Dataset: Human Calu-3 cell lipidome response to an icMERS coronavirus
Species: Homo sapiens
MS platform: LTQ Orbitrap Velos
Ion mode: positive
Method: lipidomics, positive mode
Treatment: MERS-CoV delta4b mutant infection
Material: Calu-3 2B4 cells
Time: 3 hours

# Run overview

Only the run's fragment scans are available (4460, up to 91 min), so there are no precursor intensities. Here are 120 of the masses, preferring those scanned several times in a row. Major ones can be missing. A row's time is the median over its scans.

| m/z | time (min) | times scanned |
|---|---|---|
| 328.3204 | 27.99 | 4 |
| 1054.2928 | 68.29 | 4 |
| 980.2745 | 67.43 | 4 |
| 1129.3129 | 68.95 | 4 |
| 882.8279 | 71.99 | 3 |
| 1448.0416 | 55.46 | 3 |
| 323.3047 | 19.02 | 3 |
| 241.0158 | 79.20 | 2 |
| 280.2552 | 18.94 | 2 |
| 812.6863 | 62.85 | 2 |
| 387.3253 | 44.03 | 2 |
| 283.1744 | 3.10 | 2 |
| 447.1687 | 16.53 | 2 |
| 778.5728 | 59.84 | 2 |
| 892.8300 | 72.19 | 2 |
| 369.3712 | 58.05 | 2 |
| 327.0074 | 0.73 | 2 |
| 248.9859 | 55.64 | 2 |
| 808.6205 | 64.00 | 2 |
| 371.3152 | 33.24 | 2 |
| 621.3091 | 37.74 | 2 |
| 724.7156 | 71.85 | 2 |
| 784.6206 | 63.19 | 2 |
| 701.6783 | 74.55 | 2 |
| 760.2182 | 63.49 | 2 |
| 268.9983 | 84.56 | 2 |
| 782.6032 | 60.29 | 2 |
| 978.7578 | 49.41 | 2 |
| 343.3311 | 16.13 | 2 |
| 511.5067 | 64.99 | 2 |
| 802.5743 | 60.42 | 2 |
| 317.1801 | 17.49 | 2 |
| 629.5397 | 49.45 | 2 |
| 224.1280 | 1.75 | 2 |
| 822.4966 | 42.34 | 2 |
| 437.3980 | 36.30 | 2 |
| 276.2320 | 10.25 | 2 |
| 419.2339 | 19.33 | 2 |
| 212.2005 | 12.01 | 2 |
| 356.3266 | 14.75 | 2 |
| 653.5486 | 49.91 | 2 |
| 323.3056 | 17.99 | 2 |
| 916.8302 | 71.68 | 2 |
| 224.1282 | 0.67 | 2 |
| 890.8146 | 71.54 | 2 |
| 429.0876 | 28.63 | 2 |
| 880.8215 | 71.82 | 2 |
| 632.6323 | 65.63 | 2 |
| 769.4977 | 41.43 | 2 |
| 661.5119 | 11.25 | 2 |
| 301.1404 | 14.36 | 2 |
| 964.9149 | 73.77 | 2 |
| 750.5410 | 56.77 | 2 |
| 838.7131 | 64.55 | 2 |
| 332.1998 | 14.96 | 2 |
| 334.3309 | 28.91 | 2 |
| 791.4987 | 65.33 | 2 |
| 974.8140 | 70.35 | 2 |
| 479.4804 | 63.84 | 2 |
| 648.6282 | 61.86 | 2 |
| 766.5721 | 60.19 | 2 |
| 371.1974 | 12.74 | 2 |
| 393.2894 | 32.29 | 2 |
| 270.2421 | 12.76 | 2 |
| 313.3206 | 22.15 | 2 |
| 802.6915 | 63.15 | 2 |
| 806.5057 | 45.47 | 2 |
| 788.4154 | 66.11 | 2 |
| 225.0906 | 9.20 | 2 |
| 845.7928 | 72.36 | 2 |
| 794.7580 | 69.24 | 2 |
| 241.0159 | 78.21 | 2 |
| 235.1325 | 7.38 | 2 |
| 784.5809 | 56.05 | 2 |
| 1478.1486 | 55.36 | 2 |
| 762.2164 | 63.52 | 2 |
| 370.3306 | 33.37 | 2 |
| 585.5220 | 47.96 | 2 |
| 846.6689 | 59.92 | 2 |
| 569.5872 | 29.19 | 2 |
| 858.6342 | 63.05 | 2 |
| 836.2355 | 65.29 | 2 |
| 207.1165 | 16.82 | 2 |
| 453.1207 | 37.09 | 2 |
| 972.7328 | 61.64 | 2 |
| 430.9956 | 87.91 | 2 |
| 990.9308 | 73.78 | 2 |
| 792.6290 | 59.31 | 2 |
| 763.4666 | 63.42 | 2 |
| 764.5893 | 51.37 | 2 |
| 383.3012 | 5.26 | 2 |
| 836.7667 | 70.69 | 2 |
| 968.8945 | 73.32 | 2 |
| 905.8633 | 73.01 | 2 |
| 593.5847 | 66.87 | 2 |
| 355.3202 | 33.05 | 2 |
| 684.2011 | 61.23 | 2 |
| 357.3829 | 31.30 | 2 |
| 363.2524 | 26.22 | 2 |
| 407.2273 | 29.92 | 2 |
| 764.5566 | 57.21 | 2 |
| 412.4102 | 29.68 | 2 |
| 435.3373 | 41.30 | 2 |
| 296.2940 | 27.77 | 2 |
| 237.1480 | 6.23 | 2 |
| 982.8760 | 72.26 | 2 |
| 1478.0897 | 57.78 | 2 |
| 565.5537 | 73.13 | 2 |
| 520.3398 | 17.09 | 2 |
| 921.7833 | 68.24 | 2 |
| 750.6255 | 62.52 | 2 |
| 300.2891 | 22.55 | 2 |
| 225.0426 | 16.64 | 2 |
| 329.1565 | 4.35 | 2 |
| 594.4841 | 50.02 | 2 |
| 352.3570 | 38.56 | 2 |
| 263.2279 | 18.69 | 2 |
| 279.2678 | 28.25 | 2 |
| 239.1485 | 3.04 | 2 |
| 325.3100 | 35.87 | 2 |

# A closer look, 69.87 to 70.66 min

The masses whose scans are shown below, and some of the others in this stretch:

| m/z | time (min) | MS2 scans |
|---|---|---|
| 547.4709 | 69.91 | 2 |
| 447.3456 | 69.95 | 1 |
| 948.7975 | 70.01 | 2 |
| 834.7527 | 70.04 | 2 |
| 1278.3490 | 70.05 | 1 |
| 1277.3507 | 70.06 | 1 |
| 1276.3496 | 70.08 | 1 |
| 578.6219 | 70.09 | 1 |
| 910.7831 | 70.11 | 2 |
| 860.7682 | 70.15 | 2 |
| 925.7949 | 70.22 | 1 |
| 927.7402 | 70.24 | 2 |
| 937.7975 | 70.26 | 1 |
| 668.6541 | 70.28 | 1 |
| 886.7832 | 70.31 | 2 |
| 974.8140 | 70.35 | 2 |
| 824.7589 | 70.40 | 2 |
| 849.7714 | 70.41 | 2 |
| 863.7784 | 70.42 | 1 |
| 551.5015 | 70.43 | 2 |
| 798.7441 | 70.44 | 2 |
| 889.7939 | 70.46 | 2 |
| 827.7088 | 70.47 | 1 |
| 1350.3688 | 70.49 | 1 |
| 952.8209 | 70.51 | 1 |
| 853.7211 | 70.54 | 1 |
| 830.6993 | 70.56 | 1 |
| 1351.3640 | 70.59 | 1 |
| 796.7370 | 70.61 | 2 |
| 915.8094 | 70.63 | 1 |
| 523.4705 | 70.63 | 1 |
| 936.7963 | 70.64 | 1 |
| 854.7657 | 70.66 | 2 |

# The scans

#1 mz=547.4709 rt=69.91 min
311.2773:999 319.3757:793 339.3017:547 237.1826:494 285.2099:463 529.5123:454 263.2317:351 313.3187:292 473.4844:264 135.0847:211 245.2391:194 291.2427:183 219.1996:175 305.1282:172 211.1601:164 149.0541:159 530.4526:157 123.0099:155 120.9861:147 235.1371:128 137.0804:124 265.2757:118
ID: The ion is C35H63O4+. A better scan would help confirm this.

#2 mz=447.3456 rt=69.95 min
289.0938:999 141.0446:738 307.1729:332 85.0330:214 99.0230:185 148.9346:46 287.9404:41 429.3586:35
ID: Ion formula probably C28H47O4+. A better scan would help confirm this. Some main peaks are unassigned, so the spectrum may be mixed.

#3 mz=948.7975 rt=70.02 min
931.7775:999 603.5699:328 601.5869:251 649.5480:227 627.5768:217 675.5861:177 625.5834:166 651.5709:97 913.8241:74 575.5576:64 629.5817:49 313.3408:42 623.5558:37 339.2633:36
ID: The ion is C61H106NO6+. (p = 0.90).
Annotated peaks: 931.7775 C61H103O6+ (loss of NH3) | 651.5709 C44H75O3+ | 603.5699 C40H75O3+

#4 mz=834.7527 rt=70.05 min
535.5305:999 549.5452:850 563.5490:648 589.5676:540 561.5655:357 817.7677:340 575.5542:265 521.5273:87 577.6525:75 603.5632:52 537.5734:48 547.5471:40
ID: Ion formula probably C52H100NO6+.

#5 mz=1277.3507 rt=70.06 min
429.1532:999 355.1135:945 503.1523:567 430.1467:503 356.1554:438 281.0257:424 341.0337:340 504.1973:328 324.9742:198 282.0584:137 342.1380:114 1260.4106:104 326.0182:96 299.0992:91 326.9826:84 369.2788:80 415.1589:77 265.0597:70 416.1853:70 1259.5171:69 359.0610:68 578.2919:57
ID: Reads as siloxane background ion. A better scan would help confirm this. (p = 0.93)

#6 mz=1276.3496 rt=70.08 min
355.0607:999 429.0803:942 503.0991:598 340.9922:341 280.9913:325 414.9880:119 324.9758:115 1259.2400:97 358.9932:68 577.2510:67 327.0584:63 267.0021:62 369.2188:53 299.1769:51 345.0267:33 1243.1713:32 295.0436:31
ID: Reads as siloxane background ion. A better scan would help confirm this. (p = 0.93)

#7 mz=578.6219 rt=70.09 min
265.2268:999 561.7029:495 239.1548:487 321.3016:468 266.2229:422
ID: The ion is C39H80NO+. A better scan would help confirm this.

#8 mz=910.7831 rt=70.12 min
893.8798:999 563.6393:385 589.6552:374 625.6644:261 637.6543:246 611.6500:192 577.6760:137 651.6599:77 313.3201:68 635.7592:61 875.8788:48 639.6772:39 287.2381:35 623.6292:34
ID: Ion formula probably C58H104NO6+.

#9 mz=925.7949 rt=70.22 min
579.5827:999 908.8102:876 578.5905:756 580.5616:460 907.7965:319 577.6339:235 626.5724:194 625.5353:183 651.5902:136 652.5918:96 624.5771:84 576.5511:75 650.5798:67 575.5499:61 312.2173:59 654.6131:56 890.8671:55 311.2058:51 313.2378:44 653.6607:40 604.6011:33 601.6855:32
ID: Ion formula probably C58H105N2O6+. This ion alone may not settle the call.

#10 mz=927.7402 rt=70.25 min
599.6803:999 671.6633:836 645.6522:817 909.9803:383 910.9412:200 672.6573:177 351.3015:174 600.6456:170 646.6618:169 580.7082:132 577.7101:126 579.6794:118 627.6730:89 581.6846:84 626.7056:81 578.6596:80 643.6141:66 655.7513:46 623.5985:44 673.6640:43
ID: The ion is C59H100NaO6+. A better scan would help confirm this.

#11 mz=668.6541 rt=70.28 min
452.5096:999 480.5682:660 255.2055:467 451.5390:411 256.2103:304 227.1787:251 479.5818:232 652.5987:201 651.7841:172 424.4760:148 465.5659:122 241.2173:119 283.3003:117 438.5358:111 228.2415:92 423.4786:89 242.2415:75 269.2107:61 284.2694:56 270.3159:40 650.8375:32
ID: The ion is C42H86NO4+. A better scan would help confirm this. Some main peaks are unassigned, so the spectrum may be mixed.

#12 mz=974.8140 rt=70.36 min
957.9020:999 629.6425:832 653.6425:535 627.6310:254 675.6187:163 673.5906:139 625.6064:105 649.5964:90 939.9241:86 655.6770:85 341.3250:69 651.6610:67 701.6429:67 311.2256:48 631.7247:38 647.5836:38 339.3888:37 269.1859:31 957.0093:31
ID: Ion formula probably C63H108NO6+.

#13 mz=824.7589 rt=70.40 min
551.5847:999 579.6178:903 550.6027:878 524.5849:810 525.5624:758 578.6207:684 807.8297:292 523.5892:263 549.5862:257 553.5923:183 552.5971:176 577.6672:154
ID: Ion formula probably C51H100NO6+. What was isolated is the M+2 isotope of that ion.

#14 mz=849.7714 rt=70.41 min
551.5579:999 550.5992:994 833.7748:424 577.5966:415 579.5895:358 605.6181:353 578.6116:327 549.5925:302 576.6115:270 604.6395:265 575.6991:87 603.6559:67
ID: Ion formula probably C53H102NO6+. What was isolated is the M+1 isotope of that ion.

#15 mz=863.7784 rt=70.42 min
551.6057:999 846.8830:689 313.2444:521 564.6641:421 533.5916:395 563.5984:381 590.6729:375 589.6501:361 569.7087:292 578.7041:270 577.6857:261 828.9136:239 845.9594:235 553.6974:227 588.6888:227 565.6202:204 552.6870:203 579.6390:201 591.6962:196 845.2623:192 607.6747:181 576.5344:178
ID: Ion formula probably C53H103N2O6+. This ion alone may not settle the call.

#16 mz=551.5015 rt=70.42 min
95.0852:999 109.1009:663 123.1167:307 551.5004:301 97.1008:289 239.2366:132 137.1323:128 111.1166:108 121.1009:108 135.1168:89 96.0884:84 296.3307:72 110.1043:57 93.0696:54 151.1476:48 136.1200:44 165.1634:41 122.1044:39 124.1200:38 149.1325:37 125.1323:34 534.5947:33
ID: Ion formula probably C35H67O4+. A better scan would help confirm this. (p = 0.79).
Annotated peaks: 551.5004 C35H67O4+ (precursor) | 239.2366 C16H31O+ | 165.1634 C12H21+ | 151.1476 C11H19+ | 137.1323 C10H17+ | 135.1168 C10H15+ | 123.1167 C9H15+ | 121.1009 C9H13+ | 111.1166 C8H15+ | 109.1009 C8H13+ | 97.1008 C7H13+ | 95.0852 C7H11+ | 93.0696 C7H9+

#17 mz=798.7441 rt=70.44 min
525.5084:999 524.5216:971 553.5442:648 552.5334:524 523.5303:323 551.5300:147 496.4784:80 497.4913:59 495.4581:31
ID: Ion formula probably C49H98NO6+. What was isolated is the M+2 isotope of that ion.

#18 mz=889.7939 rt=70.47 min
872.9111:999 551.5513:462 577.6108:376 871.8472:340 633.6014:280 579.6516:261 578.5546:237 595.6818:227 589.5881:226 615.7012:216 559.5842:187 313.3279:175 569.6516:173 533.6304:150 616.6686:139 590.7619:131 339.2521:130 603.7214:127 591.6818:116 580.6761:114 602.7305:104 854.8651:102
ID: Ion formula probably C55H105N2O6+. This ion alone may not settle the call.

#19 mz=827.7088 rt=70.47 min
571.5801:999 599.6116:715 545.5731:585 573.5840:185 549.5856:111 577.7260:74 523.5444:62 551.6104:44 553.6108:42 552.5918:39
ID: C51H96NaO6+; most likely C51H96O6 as [M+Na]+. No structure assigned. (p = 0.88). Likely class: Glycerolipids. A better scan would help confirm this.
Annotated peaks: 551.6104 C38H79O+ | 523.5444 C35H71O2+

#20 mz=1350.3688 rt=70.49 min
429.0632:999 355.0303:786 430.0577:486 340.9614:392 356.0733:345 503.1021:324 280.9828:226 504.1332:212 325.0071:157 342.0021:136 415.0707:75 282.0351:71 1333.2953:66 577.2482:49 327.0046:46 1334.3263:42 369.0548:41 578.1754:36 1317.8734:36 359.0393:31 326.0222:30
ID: Reads as siloxane background ion. A better scan would help confirm this. (p = 0.93)

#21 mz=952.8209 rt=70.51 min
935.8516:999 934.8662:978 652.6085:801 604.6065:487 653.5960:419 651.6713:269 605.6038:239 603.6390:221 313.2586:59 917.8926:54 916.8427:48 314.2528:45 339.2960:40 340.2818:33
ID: Ion formula probably C61H108NO6+. What was isolated is the M+2 isotope of that ion.

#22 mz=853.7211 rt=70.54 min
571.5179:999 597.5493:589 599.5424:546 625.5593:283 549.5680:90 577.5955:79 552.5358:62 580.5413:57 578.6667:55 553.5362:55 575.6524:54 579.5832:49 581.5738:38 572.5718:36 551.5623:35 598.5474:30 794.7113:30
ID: The ion is C53H98NaO6+. A better scan would help confirm this.

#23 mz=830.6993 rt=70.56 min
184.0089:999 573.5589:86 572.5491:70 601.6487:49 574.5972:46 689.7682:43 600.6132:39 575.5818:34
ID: Ion formula probably C48H97NO7P+. A better scan would help confirm this.

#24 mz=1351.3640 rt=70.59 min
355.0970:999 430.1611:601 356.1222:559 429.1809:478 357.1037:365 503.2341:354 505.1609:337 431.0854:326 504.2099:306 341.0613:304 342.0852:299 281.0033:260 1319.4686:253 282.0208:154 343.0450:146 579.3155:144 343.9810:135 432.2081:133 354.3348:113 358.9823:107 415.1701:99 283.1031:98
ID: Reads as siloxane background ion. A better scan would help confirm this. (p = 0.89)

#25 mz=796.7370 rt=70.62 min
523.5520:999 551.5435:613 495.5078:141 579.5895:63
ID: Ion formula probably C49H98NO6+. A better scan would help confirm this.

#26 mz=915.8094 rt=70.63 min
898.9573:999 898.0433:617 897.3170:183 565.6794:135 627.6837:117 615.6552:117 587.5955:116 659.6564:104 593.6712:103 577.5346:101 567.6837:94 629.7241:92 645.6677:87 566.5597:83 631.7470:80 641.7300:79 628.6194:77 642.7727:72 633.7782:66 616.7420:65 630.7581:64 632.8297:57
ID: Ion formula probably C57H107N2O6+. This ion alone may not settle the call.

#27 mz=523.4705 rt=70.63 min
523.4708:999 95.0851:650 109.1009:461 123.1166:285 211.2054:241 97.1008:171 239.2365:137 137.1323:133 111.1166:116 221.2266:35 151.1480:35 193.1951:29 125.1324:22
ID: Ion formula probably C33H63O4+.
Annotated peaks: 523.4708 C33H63O4+ (precursor) | 239.2365 C16H31O+ | 221.2266 C16H29+ | 211.2054 C14H27O+ | 193.1951 C14H25+ | 151.1480 C11H19+ | 137.1323 C10H17+ | 123.1166 C9H15+ | 111.1166 C8H15+ | 109.1009 C8H13+ | 97.1008 C7H13+ | 95.0851 C7H11+

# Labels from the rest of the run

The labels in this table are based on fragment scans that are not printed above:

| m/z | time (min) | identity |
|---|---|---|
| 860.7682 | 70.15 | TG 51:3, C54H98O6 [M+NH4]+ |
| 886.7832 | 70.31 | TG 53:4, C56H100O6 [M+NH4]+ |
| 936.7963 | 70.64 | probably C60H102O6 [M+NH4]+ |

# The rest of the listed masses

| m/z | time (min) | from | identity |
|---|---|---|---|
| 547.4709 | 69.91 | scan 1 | probably C35H63O4+ |
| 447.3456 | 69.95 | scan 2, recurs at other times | tentatively C28H47O4+ (the spectrum may be mixed) (perhaps background, or a peak's tail) |
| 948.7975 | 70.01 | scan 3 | C61H106NO6+ |
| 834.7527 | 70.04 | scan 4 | tentatively C52H100NO6+ |
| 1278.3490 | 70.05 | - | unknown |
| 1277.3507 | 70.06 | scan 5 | probably a siloxane background ion |
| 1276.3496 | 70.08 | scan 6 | probably a siloxane background ion |
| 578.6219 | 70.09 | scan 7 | probably C39H80NO+ |
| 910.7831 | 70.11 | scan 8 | tentatively C58H104NO6+ |
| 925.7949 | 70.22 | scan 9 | tentatively C58H105N2O6+ |
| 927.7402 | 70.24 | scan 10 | probably C59H100NaO6+ |
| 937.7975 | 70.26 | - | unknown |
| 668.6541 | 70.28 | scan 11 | probably C42H86NO4+ (the spectrum may be mixed) |
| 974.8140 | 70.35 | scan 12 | tentatively C63H108NO6+ |
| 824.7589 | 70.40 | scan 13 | perhaps an isotope peak of C51H100NO6+ |
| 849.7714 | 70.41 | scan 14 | perhaps an isotope peak of C53H102NO6+ |
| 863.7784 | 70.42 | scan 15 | tentatively C53H103N2O6+ |
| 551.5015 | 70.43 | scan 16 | tentatively C35H67O4+ |
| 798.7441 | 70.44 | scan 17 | perhaps an isotope peak of C49H98NO6+ |
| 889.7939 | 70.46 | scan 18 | tentatively C55H105N2O6+ |
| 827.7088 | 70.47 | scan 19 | probably C51H96O6 [M+Na]+ |
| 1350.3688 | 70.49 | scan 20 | probably a siloxane background ion |
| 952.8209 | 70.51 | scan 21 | perhaps an isotope peak of C61H108NO6+ |
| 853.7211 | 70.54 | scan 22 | probably C53H98NaO6+ |
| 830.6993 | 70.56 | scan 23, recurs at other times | tentatively C48H97NO7P+ (perhaps background, or a peak's tail) |
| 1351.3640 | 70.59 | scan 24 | probably a siloxane background ion |
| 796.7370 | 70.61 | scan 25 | tentatively C49H98NO6+ |
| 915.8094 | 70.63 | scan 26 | tentatively C57H107N2O6+ |
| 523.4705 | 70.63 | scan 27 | tentatively C33H63O4+ |
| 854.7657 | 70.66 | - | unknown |